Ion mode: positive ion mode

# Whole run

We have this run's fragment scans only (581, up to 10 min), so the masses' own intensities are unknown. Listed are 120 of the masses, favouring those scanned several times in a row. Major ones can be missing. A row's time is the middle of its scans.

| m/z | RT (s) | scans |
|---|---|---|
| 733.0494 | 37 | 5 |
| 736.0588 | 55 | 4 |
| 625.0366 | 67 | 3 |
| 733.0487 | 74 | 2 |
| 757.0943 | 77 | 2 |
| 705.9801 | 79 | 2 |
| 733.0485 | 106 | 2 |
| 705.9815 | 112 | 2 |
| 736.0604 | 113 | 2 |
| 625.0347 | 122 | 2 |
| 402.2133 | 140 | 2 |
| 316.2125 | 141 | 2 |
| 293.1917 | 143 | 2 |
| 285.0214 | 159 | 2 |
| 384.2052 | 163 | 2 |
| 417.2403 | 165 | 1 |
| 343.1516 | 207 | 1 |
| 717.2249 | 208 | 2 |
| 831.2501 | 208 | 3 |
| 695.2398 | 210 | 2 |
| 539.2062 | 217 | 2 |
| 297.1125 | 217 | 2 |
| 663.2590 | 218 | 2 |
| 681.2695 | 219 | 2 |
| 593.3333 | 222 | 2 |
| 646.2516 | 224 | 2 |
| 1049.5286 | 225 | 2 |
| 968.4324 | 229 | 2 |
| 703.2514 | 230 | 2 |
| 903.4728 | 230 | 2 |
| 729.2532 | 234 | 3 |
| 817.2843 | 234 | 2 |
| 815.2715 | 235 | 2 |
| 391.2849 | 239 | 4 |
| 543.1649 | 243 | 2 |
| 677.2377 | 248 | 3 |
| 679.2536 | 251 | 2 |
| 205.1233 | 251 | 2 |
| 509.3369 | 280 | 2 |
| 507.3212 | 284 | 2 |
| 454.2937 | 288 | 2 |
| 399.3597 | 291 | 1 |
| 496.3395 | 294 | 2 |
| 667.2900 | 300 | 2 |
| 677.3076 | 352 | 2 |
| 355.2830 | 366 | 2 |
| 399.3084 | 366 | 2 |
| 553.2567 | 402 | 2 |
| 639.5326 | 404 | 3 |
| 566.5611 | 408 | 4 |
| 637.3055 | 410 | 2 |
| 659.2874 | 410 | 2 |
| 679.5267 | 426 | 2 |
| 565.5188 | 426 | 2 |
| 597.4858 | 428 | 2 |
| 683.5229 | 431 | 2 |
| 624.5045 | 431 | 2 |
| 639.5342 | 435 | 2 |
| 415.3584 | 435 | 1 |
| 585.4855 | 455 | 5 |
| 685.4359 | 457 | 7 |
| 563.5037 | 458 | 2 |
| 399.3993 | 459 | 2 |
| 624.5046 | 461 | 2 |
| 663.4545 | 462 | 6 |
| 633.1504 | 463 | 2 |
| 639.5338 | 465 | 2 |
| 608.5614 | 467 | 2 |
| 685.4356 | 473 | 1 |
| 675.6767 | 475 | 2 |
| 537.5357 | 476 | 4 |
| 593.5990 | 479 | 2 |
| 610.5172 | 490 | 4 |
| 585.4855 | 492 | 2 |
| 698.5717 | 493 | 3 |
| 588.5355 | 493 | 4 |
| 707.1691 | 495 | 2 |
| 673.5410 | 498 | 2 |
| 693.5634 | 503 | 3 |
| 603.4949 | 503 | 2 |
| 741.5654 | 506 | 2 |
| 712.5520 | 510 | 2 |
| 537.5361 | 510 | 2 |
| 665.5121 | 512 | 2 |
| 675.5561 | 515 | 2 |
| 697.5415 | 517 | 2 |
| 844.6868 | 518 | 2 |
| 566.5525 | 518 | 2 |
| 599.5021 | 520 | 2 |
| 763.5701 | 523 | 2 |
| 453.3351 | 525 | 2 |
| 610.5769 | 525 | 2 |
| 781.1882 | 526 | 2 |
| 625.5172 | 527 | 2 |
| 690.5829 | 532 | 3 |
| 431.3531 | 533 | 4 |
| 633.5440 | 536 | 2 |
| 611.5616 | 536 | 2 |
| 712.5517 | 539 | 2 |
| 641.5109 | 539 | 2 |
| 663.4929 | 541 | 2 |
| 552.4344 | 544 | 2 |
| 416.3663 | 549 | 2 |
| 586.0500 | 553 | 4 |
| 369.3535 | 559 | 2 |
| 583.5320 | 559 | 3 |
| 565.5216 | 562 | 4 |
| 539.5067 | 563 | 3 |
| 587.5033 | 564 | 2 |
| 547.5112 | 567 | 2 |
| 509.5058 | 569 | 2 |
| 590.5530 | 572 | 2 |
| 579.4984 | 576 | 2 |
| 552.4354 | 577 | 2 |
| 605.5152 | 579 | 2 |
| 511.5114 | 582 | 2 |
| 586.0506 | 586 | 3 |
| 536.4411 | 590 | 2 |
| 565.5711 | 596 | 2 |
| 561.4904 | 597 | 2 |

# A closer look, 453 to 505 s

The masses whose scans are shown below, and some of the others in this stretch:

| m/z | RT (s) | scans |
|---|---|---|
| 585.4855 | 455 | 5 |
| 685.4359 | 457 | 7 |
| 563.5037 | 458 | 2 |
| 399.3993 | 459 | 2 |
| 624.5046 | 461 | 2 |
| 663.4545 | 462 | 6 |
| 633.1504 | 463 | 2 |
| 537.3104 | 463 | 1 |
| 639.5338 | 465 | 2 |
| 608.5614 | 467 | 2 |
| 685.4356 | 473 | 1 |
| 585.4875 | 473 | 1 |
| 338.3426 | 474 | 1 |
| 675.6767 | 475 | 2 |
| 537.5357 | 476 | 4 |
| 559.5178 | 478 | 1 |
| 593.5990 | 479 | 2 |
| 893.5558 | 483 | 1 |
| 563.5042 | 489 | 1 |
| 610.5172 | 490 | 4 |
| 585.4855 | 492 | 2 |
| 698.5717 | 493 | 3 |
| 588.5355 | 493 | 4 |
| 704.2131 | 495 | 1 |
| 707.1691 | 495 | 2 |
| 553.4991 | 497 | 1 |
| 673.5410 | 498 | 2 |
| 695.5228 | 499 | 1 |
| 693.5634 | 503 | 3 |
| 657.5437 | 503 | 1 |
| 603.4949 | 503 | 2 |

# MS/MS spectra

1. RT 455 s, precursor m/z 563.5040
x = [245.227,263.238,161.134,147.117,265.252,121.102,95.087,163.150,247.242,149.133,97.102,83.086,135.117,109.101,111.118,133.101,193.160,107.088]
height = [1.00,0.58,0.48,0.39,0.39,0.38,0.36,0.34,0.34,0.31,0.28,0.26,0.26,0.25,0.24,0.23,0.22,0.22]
The ion is C36H67O4+. (p = 0.97)

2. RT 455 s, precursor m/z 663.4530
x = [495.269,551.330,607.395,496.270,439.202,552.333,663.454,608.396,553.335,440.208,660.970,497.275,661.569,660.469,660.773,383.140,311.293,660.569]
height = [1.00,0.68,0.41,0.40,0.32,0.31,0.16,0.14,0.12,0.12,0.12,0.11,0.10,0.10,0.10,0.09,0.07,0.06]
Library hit: Tris(2,4-di-tert-butylphenyl)phosphate; C42H63O4P; [M+H]+; CC(C)(C)c1ccc(OP(=O)(Oc2ccc(C(C)(C)C)cc2C(C)(C)C)Oc2ccc(C(C)(C)C)cc2C(C)(C)C)c(C(C)(C)C)c1. Compound class: Organic phosphoric acids and derivatives.

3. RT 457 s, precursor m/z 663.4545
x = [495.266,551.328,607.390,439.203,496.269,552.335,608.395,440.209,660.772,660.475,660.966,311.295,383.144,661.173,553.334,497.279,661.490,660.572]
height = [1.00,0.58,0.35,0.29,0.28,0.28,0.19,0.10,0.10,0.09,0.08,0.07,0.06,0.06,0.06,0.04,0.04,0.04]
Assigned product ions: 551.328 C34H48O4P+, 383.144 C22H24O4P+. [M+H]+ of Tris(2,4-di-tert-butylphenyl)phosphate (C42H63O4P); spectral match. CC(C)(C)c1ccc(OP(=O)(Oc2ccc(C(C)(C)C)cc2C(C)(C)C)Oc2ccc(C(C)(C)C)cc2C(C)(C)C)c(C(C)(C)C)c1 A positional isomer or stereoisomer could give the same spectrum. (Organic acids and derivatives / Organic phosphoric acids and derivatives)

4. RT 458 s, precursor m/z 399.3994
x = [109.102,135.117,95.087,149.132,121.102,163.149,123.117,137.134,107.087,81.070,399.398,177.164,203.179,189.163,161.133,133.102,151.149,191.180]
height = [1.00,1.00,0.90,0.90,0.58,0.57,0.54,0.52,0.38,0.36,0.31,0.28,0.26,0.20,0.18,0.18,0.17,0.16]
Fragments: 135.117 C10H15+, 109.102 C8H13+, 95.087 C7H11+. The ion is C29H51+. (p = 0.92) Class: Steroids and steroid derivatives.

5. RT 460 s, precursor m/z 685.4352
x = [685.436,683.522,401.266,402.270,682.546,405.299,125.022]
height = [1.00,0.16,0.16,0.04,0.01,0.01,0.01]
Best ion formula, uncertain: C42H63NaO4P+. This ion alone may not settle the call.

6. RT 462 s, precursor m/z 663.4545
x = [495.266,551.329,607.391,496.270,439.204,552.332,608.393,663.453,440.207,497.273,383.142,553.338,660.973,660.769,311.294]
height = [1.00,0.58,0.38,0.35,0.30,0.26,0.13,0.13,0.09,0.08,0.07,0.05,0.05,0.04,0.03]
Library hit: Tris(2,4-di-tert-butylphenyl)phosphate; C42H63O4P; [M+H]+; CC(C)(C)c1ccc(OP(=O)(Oc2ccc(C(C)(C)C)cc2C(C)(C)C)Oc2ccc(C(C)(C)C)cc2C(C)(C)C)c(C(C)(C)C)c1. Compound class: Organic acids and derivatives > Organic phosphoric acids and derivatives.

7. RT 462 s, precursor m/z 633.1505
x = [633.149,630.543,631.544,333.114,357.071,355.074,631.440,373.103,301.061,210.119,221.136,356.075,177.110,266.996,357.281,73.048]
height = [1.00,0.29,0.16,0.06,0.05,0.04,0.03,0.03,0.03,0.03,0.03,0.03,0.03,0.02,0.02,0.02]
Reads as siloxane background ion. A better scan would help confirm this. (p = 0.93)

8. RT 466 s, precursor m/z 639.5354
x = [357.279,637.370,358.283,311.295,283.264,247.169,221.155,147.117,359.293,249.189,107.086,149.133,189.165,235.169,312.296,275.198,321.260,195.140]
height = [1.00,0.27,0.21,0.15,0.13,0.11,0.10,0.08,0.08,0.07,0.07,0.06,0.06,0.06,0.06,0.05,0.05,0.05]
Best ion formula, uncertain: C42H71O4+.

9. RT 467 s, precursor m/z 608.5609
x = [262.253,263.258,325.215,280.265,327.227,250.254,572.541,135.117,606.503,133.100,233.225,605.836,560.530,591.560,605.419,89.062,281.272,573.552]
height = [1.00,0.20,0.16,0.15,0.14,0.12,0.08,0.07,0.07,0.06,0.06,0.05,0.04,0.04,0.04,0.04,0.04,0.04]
Peaks explained: 572.541 C38H70NO2+, 280.265 C18H34NO+, 262.253 C18H32N+, 250.254 C17H32N+. C38H74NO4+; most likely C38H73NO4 as [M+H]+. No structure assigned. (p = 0.92)

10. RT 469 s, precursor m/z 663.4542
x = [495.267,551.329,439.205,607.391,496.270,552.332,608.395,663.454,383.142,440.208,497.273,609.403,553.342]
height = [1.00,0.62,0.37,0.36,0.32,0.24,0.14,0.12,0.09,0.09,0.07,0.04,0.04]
Putatively Tris(2,4-di-tert-butylphenyl)phosphate (C42H63O4P, [M+H]+): CC(C)(C)c1ccc(OP(=O)(Oc2ccc(C(C)(C)C)cc2C(C)(C)C)Oc2ccc(C(C)(C)C)cc2C(C)(C)C)c(C(C)(C)C)c1. Compound class: Organic acids and derivatives / Organic phosphoric acids and derivatives.

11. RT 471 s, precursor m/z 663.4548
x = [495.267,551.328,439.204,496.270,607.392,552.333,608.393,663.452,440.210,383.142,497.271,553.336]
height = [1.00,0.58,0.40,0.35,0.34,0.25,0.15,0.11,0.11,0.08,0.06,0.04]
Fragment formulas: 495.267 C30H40O4P+, 439.204 C26H32O4P+. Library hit: Tris(2,4-di-tert-butylphenyl)phosphate; C42H63O4P; [M+H]+; CC(C)(C)c1ccc(OP(=O)(Oc2ccc(C(C)(C)C)cc2C(C)(C)C)Oc2ccc(C(C)(C)C)cc2C(C)(C)C)c(C(C)(C)C)c1. Isomers are not excluded. Class: Organic phosphoric acids and derivatives.

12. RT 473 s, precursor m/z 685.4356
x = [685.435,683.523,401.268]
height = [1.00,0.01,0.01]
The ion is C42H63NaO4P+. This ion alone may not settle the call.

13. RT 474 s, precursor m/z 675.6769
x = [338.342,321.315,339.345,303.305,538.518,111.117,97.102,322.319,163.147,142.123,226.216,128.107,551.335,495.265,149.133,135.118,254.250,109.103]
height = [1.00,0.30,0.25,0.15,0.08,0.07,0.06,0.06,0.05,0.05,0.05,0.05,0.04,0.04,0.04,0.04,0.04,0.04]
The ion is C44H87N2O2+. (p = 0.99) Class: Fatty Acyls.

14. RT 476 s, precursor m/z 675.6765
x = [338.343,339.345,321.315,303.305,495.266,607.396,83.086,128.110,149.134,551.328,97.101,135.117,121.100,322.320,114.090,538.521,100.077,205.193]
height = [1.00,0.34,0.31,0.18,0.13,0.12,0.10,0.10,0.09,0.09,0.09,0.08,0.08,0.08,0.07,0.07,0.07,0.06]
A weak lead: FA 22:1 amide, C22H43NO, [2M+H]+. This ion alone may not settle the call. (p = 0.74)

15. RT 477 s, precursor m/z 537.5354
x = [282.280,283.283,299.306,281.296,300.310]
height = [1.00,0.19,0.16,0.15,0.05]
[M+H]+ of C34H68N2O2; a weak lead is N-[2-(hexadecanoylamino)ethyl]hexadecanamide, CCCCCCCCCCCCCCCC(=O)NCCNC(=O)CCCCCCCCCCCCCCC or something close to it. (p = 0.68) Class: Fatty Acyls.

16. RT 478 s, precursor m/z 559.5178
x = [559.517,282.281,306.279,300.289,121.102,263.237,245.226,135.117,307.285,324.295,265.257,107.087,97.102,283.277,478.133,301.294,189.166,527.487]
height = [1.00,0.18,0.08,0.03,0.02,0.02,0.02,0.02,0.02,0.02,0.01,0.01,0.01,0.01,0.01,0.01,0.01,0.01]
Appears at about the same time as scan 15, and together they fit one molecule, C34H68N2O2, as [M+H]+ there and [M+Na]+ here. [M+Na]+ of C34H68N2O2; a weak lead is N-[2-(hexadecanoylamino)ethyl]hexadecanamide, CCCCCCCCCCCCCCCC(=O)NCCNC(=O)CCCCCCCCCCCCCCC or something close to it. (p = 0.62) Class: Fatty Acyls. This ion alone may not settle the call.

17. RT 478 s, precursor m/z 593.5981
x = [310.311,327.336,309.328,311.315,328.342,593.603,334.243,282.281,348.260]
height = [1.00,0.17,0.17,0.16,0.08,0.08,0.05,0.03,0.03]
[M+H]+ of C38H76N2O2; a weak lead is CCCCCCCCCCCCCCCCCC(=O)NCCNC(=O)CCCCCCCCCCCCCCCCC or something close to it. A better scan would help confirm this. (p = 0.69)

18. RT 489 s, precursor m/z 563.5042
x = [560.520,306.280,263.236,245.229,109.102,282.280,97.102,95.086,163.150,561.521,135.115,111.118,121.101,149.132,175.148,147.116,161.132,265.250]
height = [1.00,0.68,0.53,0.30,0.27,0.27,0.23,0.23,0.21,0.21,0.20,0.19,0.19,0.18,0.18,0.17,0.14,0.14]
Best ion formula, uncertain: C36H67O4+. Much of the strong signal is not assigned to this ion.

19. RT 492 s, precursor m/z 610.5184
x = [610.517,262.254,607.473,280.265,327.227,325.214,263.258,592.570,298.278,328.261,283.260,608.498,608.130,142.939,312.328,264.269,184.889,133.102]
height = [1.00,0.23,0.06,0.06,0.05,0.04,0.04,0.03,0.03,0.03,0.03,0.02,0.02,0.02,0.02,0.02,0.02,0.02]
C38H69NNaO3+; most likely C38H69NO3 as [M+Na]+. No structure assigned. This ion alone may not settle the call. (p = 0.78)

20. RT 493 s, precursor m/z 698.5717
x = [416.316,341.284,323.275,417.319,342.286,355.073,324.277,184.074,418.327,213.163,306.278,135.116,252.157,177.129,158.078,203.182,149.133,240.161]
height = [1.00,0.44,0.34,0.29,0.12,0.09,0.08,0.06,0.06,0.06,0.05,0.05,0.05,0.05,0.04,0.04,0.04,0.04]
Best ion formula, uncertain: C44H76NO5+. A better scan would help confirm this.

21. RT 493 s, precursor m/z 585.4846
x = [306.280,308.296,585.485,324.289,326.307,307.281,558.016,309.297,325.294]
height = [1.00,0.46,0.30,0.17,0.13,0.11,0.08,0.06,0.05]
Best ion formula, uncertain: C36H66NaO4+. This ion alone may not settle the call. Much of the strong signal is not assigned to this ion.

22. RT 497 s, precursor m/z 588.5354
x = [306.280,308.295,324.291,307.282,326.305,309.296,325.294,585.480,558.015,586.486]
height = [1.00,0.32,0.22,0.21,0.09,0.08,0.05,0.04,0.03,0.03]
Appears at about the same time as scan 19, and the two masses fit one molecule, C38H69NO3, as [M+Na]+ there and [M+H]+ here. So this ion is probably C38H70NO3+.
Chance of each structure for C38H69NO3 [M+H]+:
CCCCCC=CCC=CCCCCCCCC(=O)NCCOC(=O)CCCCCCCC=CCCCCCCCC (in silico), p=0.10
other, p=0.90

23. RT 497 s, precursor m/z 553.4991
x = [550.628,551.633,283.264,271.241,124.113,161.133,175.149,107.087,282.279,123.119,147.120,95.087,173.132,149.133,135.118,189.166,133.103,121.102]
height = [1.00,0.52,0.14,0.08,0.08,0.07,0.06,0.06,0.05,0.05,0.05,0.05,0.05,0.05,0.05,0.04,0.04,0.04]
By mass alone: 161.133 C12H17+, 124.113 C8H14N+.

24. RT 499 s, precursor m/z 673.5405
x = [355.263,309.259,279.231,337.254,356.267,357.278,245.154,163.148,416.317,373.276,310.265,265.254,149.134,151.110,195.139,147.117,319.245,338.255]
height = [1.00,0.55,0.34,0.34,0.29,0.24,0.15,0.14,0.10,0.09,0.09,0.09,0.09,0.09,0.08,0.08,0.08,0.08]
The ion is C42H73O6+. A better scan would help confirm this.

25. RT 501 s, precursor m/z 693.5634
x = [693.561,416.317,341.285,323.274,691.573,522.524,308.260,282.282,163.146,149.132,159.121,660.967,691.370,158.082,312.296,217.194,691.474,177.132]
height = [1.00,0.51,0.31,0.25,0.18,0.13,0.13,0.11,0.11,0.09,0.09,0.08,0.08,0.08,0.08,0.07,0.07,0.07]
By mass alone: 158.082 C7H12NO3+.

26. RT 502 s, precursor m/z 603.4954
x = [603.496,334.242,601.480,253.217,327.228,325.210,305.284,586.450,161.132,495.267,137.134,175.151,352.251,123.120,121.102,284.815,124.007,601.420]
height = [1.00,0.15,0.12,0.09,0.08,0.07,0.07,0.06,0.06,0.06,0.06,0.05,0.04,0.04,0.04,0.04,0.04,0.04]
By mass alone: 137.134 C10H17+, 121.102 C9H13+.

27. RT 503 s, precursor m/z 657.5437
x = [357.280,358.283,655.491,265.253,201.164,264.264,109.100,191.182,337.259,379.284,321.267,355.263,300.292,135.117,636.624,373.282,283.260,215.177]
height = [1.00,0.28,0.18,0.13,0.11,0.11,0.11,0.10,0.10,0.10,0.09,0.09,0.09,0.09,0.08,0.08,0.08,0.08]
[M+H]+ of C42H72O5; a weak lead is CCCCCCCCC=CCCCCCCCC(=O)OC1CCC2(C)C(CCC3C2CC(O)C2(C)C(C(C)CCC(=O)O)CCC32)C1 or something close to it. A better scan would help confirm this. (p = 0.56).
Chance of each structure for C42H72O5 [M+H]+:
CCCCCCCCC=CCCCCCCCC(=O)OC1CCC2(C)C(CCC3C2CC(O)C2(C)C(C(C)CCC(=O)O)CCC32)C1, p=0.20
CCCCCCCCC=CCCCCCCCC(=O)OC1CC2CC(O)CCC2(C)C2CCC3(C)C(C(C)CCC(=O)O)CCC3C12, p=0.08
CCCCCCCCC=CCCCCCCCC(=O)OC1CCC2(C)C(C1)CC(O)C1C2CCC2(C)C(C(C)CCC(=O)O)CCC12 (in silico), p=0.06
other, p=0.66

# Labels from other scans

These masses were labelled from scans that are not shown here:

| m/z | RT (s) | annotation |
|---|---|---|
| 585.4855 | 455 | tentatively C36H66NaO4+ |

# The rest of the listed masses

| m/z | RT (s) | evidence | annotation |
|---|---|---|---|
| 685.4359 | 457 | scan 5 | tentatively C42H63NaO4P+ |
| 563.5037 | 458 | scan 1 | C36H67O4+ |
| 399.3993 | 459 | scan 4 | C29H51+ |
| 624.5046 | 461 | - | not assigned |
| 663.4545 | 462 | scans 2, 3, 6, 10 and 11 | putatively Tris(2,4-di-tert-butylphenyl)phosphate, C42H63O4P [M+H]+, usually a lab contaminant |
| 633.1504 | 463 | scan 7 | probably a siloxane background ion |
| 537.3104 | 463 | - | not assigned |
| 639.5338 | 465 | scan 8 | tentatively C42H71O4+ |
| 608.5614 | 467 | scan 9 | probably C38H73NO4 [M+H]+ |
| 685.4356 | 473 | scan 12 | probably C42H63NaO4P+ |
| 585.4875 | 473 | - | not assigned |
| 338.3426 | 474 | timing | probably [M+H]+ of the molecule that gives 675.6767 (tentatively FA 22:1 amide), usually a lab contaminant |
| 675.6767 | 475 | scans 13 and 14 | tentatively FA 22:1 amide, C22H43NO [2M+H]+, usually a lab contaminant |
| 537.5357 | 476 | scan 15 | tentatively N-[2-(hexadecanoylamino)ethyl]hexadecanamide or an isomer, C34H68N2O2 [M+H]+, usually a lab contaminant |
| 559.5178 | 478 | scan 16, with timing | probably [M+Na]+ of the molecule that gives 537.5357 (tentatively N-[2-(hexadecanoylamino)ethyl]hexadecanamide or an isomer), usually a lab contaminant |
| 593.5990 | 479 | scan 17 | tentatively CCCCCCCCCCCCCCCCCC(=O)NCCNC(=O)CCCCCCCCCCCCCCCCC or an isomer, C38H76N2O2 [M+H]+, usually a lab contaminant |
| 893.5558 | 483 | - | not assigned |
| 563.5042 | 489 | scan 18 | tentatively C36H67O4+ (the spectrum may be mixed) |
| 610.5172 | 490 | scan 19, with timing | probably [M+Na]+ of the molecule that gives 588.5355 (C38H69NO3) |
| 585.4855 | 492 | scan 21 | tentatively C36H66NaO4+ (the spectrum may be mixed) |
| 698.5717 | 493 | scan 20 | tentatively C44H76NO5+ |
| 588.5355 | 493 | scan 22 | probably C38H69NO3 [M+H]+ |
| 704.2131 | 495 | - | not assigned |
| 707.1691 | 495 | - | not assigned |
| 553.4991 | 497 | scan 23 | not assigned |
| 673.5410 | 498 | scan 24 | probably C42H73O6+ |
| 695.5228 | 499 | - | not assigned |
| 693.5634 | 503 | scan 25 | not assigned |
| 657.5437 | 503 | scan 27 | tentatively CCCCCCCCC=CCCCCCCCC(=O)OC1CCC2(C)C(CCC3C2CC(O)C2(C)C(C(C)CCC(=O)O)CCC32)C1 or an isomer, C42H72O5 [M+H]+ |
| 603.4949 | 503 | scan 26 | not assigned |

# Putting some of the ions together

- At 475 s, 2 masses probably come from one molecule, tentatively FA 22:1 amide (C22H43NO), usually a lab contaminant: 675.6767 [2M+H]+ and 338.3426 [M+H]+.
- At 476 s, 2 masses probably come from one molecule, tentatively N-[2-(hexadecanoylamino)ethyl]hexadecanamide or an isomer (C34H68N2O2), usually a lab contaminant: 537.5357 [M+H]+ and 559.5178 [M+Na]+.
- At 493 s, 2 masses probably come from one molecule, C38H69NO3: 588.5355 [M+H]+ and 610.5172 [M+Na]+.